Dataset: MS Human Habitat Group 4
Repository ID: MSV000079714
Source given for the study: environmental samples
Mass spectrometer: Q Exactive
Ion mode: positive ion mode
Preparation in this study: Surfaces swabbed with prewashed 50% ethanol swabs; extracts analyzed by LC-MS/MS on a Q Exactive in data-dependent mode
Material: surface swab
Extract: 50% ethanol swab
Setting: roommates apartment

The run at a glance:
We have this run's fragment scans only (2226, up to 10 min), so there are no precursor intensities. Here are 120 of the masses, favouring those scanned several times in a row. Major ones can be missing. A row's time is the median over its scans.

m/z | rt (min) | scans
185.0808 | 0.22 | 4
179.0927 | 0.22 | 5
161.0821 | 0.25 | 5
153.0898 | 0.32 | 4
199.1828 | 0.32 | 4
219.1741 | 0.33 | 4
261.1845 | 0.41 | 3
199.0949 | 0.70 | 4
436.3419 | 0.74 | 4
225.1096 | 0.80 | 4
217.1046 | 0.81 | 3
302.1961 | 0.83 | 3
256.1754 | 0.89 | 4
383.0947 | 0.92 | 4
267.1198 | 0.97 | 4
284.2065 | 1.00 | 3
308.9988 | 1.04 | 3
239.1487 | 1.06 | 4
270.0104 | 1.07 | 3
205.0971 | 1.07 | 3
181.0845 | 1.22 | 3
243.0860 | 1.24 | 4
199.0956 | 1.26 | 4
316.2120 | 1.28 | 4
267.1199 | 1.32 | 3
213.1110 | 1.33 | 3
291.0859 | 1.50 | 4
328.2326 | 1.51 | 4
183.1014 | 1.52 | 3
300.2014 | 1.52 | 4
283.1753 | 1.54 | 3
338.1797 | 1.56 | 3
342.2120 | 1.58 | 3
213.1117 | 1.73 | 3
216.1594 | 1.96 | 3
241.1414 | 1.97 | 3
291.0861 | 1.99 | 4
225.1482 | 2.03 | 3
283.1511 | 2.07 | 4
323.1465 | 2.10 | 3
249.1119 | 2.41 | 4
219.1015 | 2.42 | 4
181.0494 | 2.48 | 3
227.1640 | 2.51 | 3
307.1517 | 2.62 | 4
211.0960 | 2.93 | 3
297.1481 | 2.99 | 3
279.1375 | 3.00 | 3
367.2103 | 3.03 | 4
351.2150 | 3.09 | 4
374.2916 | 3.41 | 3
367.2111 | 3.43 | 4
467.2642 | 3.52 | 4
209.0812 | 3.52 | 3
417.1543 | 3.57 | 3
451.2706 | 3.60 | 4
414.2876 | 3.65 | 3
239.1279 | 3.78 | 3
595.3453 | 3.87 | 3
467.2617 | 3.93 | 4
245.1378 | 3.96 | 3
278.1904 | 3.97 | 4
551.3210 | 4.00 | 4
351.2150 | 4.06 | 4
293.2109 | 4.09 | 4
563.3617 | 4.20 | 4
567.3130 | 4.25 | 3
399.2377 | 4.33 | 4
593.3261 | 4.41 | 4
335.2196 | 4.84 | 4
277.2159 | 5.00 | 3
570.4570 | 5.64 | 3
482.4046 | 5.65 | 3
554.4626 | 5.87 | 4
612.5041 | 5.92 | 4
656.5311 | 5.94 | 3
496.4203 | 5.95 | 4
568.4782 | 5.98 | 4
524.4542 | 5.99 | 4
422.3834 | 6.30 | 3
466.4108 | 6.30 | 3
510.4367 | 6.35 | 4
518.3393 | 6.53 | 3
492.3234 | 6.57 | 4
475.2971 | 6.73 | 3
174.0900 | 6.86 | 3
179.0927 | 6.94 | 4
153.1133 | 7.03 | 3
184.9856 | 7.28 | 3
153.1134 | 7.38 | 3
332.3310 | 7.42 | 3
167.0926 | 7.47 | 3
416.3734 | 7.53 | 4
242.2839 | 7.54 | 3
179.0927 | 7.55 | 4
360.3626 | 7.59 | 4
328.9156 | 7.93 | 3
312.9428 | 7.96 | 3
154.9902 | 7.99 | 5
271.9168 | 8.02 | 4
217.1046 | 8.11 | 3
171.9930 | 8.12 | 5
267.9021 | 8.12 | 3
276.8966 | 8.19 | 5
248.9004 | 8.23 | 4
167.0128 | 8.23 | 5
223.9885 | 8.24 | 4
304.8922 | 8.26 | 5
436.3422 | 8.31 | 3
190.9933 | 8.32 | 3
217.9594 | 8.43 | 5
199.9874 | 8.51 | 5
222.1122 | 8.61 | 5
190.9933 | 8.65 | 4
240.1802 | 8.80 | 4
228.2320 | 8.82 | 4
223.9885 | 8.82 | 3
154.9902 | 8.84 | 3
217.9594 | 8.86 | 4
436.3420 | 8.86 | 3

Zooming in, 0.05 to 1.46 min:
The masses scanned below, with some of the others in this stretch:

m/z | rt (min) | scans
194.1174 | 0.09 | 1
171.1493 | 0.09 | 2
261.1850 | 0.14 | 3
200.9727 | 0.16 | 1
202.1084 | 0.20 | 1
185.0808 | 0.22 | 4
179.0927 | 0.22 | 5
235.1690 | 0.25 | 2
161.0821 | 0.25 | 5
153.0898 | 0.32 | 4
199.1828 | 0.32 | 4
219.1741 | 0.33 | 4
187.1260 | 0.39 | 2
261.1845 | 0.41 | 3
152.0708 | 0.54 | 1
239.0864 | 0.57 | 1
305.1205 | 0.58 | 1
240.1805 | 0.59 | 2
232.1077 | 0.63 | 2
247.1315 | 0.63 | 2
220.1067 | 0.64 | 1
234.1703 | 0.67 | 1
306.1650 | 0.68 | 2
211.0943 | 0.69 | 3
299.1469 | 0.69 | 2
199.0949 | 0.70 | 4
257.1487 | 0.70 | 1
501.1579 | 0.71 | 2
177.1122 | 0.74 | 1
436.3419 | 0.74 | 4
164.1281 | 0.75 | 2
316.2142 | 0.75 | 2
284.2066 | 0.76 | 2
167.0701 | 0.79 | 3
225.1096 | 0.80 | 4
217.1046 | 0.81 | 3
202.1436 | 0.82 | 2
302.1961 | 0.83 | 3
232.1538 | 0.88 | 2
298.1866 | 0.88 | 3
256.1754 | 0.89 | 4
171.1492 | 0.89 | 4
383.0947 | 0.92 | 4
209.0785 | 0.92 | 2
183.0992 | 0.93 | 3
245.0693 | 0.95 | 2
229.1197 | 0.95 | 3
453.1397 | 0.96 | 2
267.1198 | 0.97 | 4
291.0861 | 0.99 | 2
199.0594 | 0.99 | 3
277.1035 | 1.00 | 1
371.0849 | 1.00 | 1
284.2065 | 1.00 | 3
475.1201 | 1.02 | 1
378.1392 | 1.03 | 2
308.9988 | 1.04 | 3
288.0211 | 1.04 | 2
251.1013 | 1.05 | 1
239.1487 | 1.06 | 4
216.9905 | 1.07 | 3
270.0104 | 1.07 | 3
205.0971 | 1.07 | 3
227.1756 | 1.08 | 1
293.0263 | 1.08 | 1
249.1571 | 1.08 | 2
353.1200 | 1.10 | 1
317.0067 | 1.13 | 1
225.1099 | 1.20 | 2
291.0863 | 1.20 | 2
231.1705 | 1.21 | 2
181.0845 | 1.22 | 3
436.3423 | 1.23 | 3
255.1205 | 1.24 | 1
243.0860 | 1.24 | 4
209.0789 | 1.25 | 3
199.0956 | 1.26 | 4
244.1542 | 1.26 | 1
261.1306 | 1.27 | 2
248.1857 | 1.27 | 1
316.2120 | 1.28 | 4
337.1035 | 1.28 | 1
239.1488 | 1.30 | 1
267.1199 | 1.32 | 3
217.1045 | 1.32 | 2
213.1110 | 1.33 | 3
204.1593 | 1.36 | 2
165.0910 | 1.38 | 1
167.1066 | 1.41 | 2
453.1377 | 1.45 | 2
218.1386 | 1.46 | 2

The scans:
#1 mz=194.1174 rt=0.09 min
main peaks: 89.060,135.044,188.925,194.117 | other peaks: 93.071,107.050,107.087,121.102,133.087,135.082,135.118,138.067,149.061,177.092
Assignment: The ion is C11H16NO2+.
Annotated peaks:
  135.044 C8H7O2+ (loss of C3H9N)
  138.067 C8H10O2+•
  149.061 C9H9O2+ (loss of C2H7N)
  177.092 C11H13O2+ (loss of NH3)
  194.117 precursor

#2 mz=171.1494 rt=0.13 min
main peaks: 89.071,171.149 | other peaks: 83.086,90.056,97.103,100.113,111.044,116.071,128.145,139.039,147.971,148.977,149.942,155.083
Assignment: C9H19N2O+; most likely C9H18N2O as [M+H]+. No structure assigned.
Annotated peaks:
  83.086 C6H11+ (loss of C3H8N2O)
  89.071 C3H9N2O+ (loss of C6H10)
  100.113 C6H14N+ (loss of C3H5NO)
  171.149 precursor

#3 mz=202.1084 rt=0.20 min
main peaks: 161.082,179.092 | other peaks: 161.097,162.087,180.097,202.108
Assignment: The ion is C10H12N5+.
Annotated peaks:
  161.082 C8H9N4+ (loss of C2H3N)
  202.108 precursor

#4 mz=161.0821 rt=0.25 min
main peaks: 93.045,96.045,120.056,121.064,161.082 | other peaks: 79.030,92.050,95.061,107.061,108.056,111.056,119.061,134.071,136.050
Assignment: The ion is C8H9N4+.
Annotated peaks:
  79.030 C4H3N2+ (loss of C4H6N2)
  92.050 C6H6N+ (loss of C2H3N3)
  93.045 C5H5N2+ (loss of C3H4N2)
  95.061 C5H7N2+ (loss of C3H2N2)
  107.061 C6H7N2+ (loss of C2H2N2)
  108.056 C5H6N3+ (loss of C3H3N)
  119.061 C7H7N2+ (loss of CH2N2)
  120.056 C6H6N3+ (loss of C2H3N)
  121.064 C6H7N3+•
  134.071 C7H8N3+ (loss of HCN)
  161.082 precursor

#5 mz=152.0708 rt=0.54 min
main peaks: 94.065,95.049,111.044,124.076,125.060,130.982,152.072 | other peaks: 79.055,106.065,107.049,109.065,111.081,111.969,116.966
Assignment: The ion is C8H10NO2+.
Annotated peaks:
  79.055 C6H7+ (loss of C2H3NO2)
  94.065 C6H8N+ (loss of C2H2O2)
  95.049 C6H7O+ (loss of C2H3NO)
  106.065 C7H8N+ (loss of CH2O2)
  107.049 C7H7O+ (loss of CH3NO)
  109.065 C7H9O+ (loss of HNCO)
  111.044 C6H7O2+ (loss of C2H3N)
  124.076 C7H10NO+ (loss of CO)
  125.060 C7H9O2+ (loss of HCN)
  152.072 precursor

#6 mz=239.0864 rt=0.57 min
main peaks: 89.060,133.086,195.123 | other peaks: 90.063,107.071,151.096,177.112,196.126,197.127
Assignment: By mass alone: 107.071 C4H11O3+. Formula: undetermined. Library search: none.

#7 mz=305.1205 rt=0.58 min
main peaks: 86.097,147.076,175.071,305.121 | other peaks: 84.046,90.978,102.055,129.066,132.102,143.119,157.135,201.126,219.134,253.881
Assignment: By mass alone: 147.076 C5H11N2O3+, 129.066 C5H9N2O2+, 102.055 C4H8NO2+, 86.097 C5H12N+. Possible markers: 86.097 (leucine or isoleucine immonium). Formula: undetermined. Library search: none.

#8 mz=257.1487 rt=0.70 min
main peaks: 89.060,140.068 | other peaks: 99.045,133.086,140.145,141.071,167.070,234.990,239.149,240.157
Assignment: By mass alone: 133.086 C6H13O3+, 89.060 C4H9O2+. Possible markers: 89.060 (polyethylene glycol unit). Formula: undetermined. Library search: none.

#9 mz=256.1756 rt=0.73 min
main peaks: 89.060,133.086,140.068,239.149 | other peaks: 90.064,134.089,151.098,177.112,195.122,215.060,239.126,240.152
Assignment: Likely pentaethylene glycol, OCCOCCOCCOCCOCCO (C10H22O6, [M+NH4]+). Likely class: Organooxygen compounds.
Candidates for C10H22O6 [M+NH4]+, with the chance of each:
  81% pentaethylene glycol, OCCOCCOCCOCCOCCO
  19% something else
Annotated peaks:
  89.060 C4H9O2+
  133.086 C6H13O3+
  177.112 C8H17O4+
  195.122 C8H19O5+ (loss of C2H7NO)
  239.149 C10H23O6+ (loss of NH3)

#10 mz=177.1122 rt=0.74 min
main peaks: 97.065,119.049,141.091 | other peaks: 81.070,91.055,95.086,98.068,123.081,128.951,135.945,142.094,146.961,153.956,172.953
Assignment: C8H17O4+; most likely C8H16O4 as [M+H]+. No structure assigned.
Candidates for C8H16O4 [M+H]+, with the chance of each:
  18% CC(O)C1(O)CCC(O)OC1C (in silico)
  4% 2,3-Dihydropyrenophorolic acid, CC(O)CCC(O)CCC(=O)O
  78% something else
Annotated peaks:
  81.070 C6H9+
  91.055 C7H7+
  95.086 C7H11+
  97.065 C6H9O+
  123.081 C8H11O+ (loss of 3 H2O)
  141.091 C8H13O2+ (loss of 2 H2O)

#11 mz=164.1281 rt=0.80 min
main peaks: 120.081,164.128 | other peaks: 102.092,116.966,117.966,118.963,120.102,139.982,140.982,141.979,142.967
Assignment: Best ion formula, uncertain: C7H18NO3+. The call may need more than this one scan.

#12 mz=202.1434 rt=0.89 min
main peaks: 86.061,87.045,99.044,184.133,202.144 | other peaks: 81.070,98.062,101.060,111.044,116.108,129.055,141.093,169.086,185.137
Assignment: C10H20NO3+; most likely C10H19NO3 as [M+H]+. No structure assigned.
Annotated peaks:
  81.070 C6H9+
  86.061 C4H8NO+
  87.045 C4H7O2+
  99.044 C5H7O2+
  101.060 C5H9O2+
  111.044 C6H7O2+
  129.055 C6H9O3+ (loss of C4H11N)
  184.133 C10H18NO2+ (loss of H2O)
  202.144 precursor

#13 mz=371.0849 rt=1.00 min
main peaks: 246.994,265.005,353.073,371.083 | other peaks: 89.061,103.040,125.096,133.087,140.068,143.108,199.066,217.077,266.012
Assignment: Tentative formulas, best first: C19H13F2N2O4+, score 0.52. If right, neutral C19H12F2N2O4, [M+H]+. Under C19H13F2N2O4+: assigned product ions: 353.073 C19H11F2N2O3+, 199.066 C12H8FN2+. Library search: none.

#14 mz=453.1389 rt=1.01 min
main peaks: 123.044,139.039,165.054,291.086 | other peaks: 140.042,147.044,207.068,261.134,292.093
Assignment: Tentatively Catechin 7-O-glucopyranoside, OCC1OC(Oc2cc(O)c3c(c2)OC(c2ccc(O)c(O)c2)C(O)C3)C(O)C(O)C1O or a related isomer (C21H24O11, [M+H]+). Likely class: Flavonoids.
Annotated peaks:
  123.044 C7H7O2+
  139.039 C7H7O3+
  147.044 C9H7O2+
  165.054 C9H9O3+
  291.086 C15H15O6+

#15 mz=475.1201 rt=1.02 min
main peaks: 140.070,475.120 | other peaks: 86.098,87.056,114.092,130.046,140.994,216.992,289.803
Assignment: Appears at about the same time as scan 14, and the two masses fit one molecule, C21H24O11, as [M+H]+ there and [M+Na]+ here. Going by this scan only: By mass alone: 114.092 C6H12NO+, 87.056 C3H7N2O+. Formula: undetermined. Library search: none.

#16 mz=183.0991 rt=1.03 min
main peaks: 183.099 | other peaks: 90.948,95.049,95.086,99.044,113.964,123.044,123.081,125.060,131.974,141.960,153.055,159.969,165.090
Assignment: Best ion formula, uncertain: C6H11N6O+. This scan alone may not settle the call.

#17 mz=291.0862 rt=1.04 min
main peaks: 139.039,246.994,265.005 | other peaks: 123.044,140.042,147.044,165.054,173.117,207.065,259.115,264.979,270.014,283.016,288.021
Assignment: Likely epicatechin, Oc1cc(O)c2c(c1)OC(c1ccc(O)c(O)c1)C(O)C2 (C15H14O6, [M+H]+). Much of the strong signal is not assigned to this ion.

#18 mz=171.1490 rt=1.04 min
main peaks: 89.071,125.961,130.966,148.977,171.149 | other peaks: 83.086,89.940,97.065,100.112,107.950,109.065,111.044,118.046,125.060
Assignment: Best ion formula, uncertain: C9H19N2O+. Much of the strong signal is not assigned to this ion.

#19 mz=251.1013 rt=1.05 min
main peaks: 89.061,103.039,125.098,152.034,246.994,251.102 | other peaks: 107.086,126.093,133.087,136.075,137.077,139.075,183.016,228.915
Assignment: By mass alone: 107.086 C8H11+, 103.039 C4H7O3+. Formula: undetermined. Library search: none.

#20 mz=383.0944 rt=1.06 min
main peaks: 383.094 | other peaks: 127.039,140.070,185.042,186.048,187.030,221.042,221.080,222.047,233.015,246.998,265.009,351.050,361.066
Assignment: Tentatively COC(=O)c1cc(O)c(OC2OC(CO)C(O)C(O)C2O)c(OC)c1 or a related isomer (C15H20O10, [M+Na]+).
Annotated peaks:
  127.039 C6H7O3+
  185.042 C6H10NaO5+
  221.042 C9H10NaO5+
  221.080 C12H13O4+
  383.094 precursor

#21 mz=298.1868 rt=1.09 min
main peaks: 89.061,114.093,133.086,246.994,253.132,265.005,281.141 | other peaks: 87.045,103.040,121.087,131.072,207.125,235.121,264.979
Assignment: Best ion formula, uncertain: C12H28NO7+. This scan alone may not settle the call.

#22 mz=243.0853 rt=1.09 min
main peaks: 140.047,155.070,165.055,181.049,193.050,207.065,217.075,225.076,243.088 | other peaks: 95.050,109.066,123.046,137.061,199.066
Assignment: [M+H]+ of C11H14O6; best candidate, uncertain: 2,3-dihydroxy-1-(4-hydroxy-3,5-dimethoxyphenyl)propan-1-one, COc1cc(C(=O)C(O)CO)cc(OC)c1O. This scan alone may not settle the call.
Candidates for C11H14O6 [M+H]+, with the chance of each:
  51% 2,3-dihydroxy-1-(4-hydroxy-3,5-dimethoxyphenyl)propan-1-one, COc1cc(C(=O)C(O)CO)cc(OC)c1O
  3% methyl 2-hydroxy-2-(4-hydroxy-3,5-dimethoxyphenyl)acetate, COC(=O)C(O)c1cc(OC)c(O)c(OC)c1
  46% something else
Annotated peaks:
  140.047 C7H8O3+•
  155.070 C8H11O3+ (loss of C3H4O3)
  165.055 C9H9O3+ (loss of C2H6O3)
  181.049 C9H9O4+ (loss of C2H6O2)
  193.050 C10H9O4+
  207.065 C11H11O4+ (loss of 2 H2O)
  225.076 C11H13O5+ (loss of H2O)
  243.088 precursor

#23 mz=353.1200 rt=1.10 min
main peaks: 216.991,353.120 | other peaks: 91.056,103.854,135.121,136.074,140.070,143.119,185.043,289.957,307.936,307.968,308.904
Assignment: Best ion formula, uncertain: C15H22NaO8+. This ion alone may not settle the call.

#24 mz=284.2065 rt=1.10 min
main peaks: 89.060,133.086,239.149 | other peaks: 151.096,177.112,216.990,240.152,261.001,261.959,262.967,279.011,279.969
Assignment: C12H30NO6+; most likely C12H26O6 as [M+NH4]+. No structure assigned. This scan alone may not settle the call.
Annotated peaks:
  89.060 C4H9O2+
  133.086 C6H13O3+
  151.096 C6H15O4+
  239.149 C10H23O6+ (loss of C2H7N)

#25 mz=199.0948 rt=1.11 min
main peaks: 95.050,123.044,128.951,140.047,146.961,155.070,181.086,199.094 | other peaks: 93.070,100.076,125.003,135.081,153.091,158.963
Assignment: Losses from the precursor: H2O to 181.086. By mass alone: 135.081 C9H11O+, 123.044 C7H7O2+. Formula: undetermined. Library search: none.

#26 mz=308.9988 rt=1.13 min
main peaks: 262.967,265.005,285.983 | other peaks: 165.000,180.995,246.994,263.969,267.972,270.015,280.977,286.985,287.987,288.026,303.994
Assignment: Likely iron adduct ion: FeC11H13N2O3S+.

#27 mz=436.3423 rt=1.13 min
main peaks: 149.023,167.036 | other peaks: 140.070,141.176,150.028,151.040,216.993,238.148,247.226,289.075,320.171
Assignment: Best ion formula, uncertain: C26H46NO4+. This scan alone may not settle the call.
Candidates for C26H42O4 [M+NH4]+, with the chance of each:
  11% Dinonyl phthalate, CCCCCCCCCOC(=O)c1ccccc1C(=O)OCCCCCCCCC
  6% 2-octadecoxycarbonylbenzoic acid, CCCCCCCCCCCCCCCCCCOC(=O)c1ccccc1C(=O)O
  5% 2-(16-methylheptadecan-7-yloxycarbonyl)benzoic acid, CCCCCCC(CCCCCCCCC(C)C)OC(=O)c1ccccc1C(=O)O
  4% 2-(2-methylheptadecan-4-yloxycarbonyl)benzoic acid, CCCCCCCCCCCCCC(CC(C)C)OC(=O)c1ccccc1C(=O)O
  3% 2-octadecan-5-yloxycarbonylbenzoic acid, CCCCCCCCCCCCCC(CCCC)OC(=O)c1ccccc1C(=O)O
  71% something else
Annotated peaks:
  149.023 C8H5O3+

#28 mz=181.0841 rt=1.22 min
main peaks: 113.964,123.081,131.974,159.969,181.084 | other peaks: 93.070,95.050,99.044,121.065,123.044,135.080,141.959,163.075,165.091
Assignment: By mass alone: 123.081 C8H11O+, 123.044 C7H7O2+, 121.065 C8H9O+, 99.044 C5H7O2+. Formula: undetermined. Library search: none.

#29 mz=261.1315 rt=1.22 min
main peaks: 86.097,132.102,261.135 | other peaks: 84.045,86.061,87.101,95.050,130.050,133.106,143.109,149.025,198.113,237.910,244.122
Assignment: By mass alone: 132.102 C6H14NO2+, 86.097 C5H12N+, 84.045 C4H6NO+. Possible markers: 86.097 (leucine or isoleucine immonium), 84.045 (glutamate or glutamine fragment). Formula: undetermined. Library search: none.

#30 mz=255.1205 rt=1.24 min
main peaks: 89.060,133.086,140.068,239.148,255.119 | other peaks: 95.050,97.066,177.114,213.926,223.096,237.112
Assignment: By mass alone: 133.086 C6H13O3+, 89.060 C4H9O2+. Possible markers: 133.086 (polyethylene glycol unit), 89.060 (polyethylene glycol unit). Formula: undetermined. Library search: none.

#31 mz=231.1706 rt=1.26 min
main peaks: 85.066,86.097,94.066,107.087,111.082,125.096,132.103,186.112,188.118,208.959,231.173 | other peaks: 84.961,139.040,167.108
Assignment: The ion is C11H23N2O3+. This scan alone may not settle the call.

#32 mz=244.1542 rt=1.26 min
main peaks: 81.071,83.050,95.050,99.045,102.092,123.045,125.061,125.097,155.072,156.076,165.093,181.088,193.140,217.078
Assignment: The ion is C12H22NO4+. This scan alone may not settle the call.

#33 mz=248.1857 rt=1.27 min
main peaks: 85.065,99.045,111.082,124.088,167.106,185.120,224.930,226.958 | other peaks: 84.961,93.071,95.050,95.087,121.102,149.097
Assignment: Best ion formula, uncertain: C12H26NO4+. This scan alone may not settle the call.

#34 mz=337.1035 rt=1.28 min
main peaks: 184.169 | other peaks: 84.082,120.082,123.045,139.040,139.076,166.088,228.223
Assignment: By mass alone: 123.045 C7H7O2+, 120.082 C8H10N+. Formula: undetermined. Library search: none.

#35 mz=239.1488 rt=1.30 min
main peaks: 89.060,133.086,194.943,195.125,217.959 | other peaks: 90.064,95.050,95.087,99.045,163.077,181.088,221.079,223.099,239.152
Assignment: Tentatively pentaethylene glycol, OCCOCCOCCOCCOCCO or a related isomer (C10H22O6, [M+H]+). This scan alone may not settle the call.
Candidates for C10H22O6 [M+H]+, with the chance of each:
  47% pentaethylene glycol, OCCOCCOCCOCCOCCO
  53% something else
Annotated peaks:
  89.060 C4H9O2+
  133.086 C6H13O3+
  239.152 precursor

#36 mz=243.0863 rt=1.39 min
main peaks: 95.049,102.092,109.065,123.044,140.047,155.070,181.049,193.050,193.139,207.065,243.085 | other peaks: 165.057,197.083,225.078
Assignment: Losses from the precursor: 2 H2O to 207.065. By mass alone: 123.044 C7H7O2+, 109.065 C7H9O+, 95.049 C6H7O+. Formula: undetermined. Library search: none.

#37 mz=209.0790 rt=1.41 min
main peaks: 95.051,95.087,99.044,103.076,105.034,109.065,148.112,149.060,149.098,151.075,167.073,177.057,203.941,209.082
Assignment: By mass alone: 109.065 C7H9O+, 103.076 C5H11O2+, 99.044 C5H7O2+. Formula: undetermined. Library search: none.

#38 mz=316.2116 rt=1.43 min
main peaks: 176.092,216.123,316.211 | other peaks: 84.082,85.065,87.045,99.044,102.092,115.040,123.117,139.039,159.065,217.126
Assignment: [M+H]+ of C16H29NO5; best candidate, uncertain: COC(=O)CCC(=O)OCCN1C(C)(C)CC(O)CC1(C)C.
Candidates for C16H29NO5 [M+H]+, with the chance of each:
  63% COC(=O)CCC(=O)OCCN1C(C)(C)CC(O)CC1(C)C
  6% C=C(CC(=O)OC)OOCCN1C(C)(C)CC(O)CC1(C)C
  3% COC(=O)CCC(=O)OCCN1C(C)(C)CCC(O)C1(C)C
  28% something else
Annotated peaks:
  85.065 C5H9O+
  87.045 C4H7O2+
  99.044 C5H7O2+
  102.092 C5H12NO+
  123.117 C9H15+
  139.039 C7H7O3+
  159.065 C7H11O4+
  176.092 C7H14NO4+
  216.123 C10H18NO4+
  316.211 precursor

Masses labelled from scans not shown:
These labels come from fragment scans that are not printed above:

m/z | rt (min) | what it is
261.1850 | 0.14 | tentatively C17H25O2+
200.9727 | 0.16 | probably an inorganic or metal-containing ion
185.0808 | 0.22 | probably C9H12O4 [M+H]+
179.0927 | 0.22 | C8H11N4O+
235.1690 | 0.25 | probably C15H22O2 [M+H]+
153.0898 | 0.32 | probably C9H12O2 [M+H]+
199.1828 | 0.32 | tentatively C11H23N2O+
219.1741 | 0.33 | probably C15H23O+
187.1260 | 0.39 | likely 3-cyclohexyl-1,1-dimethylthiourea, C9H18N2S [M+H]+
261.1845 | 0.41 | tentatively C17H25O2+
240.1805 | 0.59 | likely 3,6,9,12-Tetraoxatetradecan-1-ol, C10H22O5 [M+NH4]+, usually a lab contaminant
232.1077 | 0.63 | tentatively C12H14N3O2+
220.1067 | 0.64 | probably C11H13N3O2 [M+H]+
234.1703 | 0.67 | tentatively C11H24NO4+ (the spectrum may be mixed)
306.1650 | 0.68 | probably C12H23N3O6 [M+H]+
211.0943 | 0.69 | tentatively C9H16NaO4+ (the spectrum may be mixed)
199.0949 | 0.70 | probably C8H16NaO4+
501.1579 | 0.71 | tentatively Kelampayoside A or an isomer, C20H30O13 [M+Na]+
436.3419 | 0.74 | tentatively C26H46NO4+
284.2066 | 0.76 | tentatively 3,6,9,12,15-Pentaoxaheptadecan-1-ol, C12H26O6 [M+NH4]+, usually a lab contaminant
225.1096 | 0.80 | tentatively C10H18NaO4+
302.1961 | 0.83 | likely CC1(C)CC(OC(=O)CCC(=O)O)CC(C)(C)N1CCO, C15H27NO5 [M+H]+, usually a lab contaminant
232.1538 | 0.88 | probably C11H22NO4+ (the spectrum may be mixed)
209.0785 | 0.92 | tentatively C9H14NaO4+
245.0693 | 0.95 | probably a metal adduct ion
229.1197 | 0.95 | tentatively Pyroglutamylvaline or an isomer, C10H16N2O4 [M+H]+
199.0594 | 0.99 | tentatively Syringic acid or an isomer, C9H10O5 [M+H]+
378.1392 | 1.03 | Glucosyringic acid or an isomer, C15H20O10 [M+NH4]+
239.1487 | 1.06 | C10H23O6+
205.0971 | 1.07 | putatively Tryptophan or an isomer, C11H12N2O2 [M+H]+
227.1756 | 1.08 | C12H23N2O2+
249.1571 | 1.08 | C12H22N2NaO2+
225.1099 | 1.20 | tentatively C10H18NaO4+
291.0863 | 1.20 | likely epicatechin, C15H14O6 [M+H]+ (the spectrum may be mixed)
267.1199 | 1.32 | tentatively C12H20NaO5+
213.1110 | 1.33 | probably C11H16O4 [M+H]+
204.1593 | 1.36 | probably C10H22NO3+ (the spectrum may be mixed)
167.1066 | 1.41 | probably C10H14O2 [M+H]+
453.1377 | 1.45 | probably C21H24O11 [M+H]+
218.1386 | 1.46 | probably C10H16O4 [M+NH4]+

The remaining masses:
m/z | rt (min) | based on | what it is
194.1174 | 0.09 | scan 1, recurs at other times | C11H16NO2+ (perhaps background, or a peak's tail)
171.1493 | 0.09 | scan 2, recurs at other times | probably C9H18N2O [M+H]+ (perhaps background, or a peak's tail)
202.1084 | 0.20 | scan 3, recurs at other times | C10H12N5+ (perhaps background, or a peak's tail)
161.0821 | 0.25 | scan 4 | C8H9N4+
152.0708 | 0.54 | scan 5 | C8H10NO2+
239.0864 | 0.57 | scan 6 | no label
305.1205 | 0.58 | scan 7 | no label
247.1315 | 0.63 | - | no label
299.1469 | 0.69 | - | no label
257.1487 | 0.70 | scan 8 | no label
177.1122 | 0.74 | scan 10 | probably C8H16O4 [M+H]+
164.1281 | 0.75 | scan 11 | tentatively C7H18NO3+
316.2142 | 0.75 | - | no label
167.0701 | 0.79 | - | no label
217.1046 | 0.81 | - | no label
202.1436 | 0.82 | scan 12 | probably C10H19NO3 [M+H]+
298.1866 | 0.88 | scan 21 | tentatively C12H28NO7+
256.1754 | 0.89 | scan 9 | likely pentaethylene glycol, C10H22O6 [M+NH4]+, usually a lab contaminant
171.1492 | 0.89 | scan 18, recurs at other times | tentatively C9H19N2O+ (the spectrum may be mixed) (perhaps background, or a peak's tail)
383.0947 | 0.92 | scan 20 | tentatively COC(=O)c1cc(O)c(OC2OC(CO)C(O)C(O)C2O)c(OC)c1 or an isomer, C15H20O10 [M+Na]+
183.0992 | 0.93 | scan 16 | tentatively C6H11N6O+
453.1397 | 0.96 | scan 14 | tentatively Catechin 7-O-glucopyranoside or an isomer, C21H24O11 [M+H]+
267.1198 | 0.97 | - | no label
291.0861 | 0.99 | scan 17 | likely epicatechin, C15H14O6 [M+H]+ (the spectrum may be mixed)
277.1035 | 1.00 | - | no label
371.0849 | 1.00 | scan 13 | no label
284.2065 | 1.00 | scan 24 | probably C12H26O6 [M+NH4]+
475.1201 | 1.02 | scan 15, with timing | probably [M+Na]+ of the molecule that gives 453.1397 (tentatively Catechin 7-O-glucopyranoside or an isomer)
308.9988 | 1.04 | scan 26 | probably an iron adduct ion
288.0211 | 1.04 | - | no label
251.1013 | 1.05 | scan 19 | no label
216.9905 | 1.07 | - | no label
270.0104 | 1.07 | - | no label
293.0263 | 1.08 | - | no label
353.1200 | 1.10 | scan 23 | tentatively C15H22NaO8+
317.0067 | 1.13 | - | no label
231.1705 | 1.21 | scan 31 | probably C11H23N2O3+
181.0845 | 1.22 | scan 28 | no label
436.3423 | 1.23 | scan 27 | tentatively C26H46NO4+
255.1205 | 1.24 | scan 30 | no label
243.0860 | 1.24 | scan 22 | tentatively 2,3-dihydroxy-1-(4-hydroxy-3,5-dimethoxyphenyl)propan-1-one, C11H14O6 [M+H]+
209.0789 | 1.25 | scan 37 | no label
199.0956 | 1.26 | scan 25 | no label
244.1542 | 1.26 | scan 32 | probably C12H22NO4+
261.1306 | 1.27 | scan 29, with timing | probably [M+Na]+ of the molecule that gives 239.1488 (tentatively pentaethylene glycol or an isomer), usually a lab contaminant
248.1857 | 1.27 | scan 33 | tentatively C12H26NO4+
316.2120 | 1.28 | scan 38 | tentatively COC(=O)CCC(=O)OCCN1C(C)(C)CC(O)CC1(C)C, C16H29NO5 [M+H]+, usually a lab contaminant
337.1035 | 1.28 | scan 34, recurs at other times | no label (perhaps background, or a peak's tail)
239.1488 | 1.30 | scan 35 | tentatively pentaethylene glycol or an isomer, C10H22O6 [M+H]+, usually a lab contaminant
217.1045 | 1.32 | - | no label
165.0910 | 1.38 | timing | probably [M+H-2H2O]+ of the molecule that gives 218.1386 (C10H16O4)

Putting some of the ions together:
- At 0.96 min, 2 masses probably come from one molecule, tentatively Catechin 7-O-glucopyranoside or an isomer (C21H24O11): 453.1397 [M+H]+ and 475.1201 [M+Na]+.
- At 1.30 min, 2 masses probably come from one molecule, tentatively pentaethylene glycol or an isomer (C10H22O6), usually a lab contaminant: 239.1488 [M+H]+ and 261.1306 [M+Na]+.
- At 1.46 min, 2 masses probably come from one molecule, C10H16O4: 218.1386 [M+NH4]+ and 165.0910 [M+H-2H2O]+.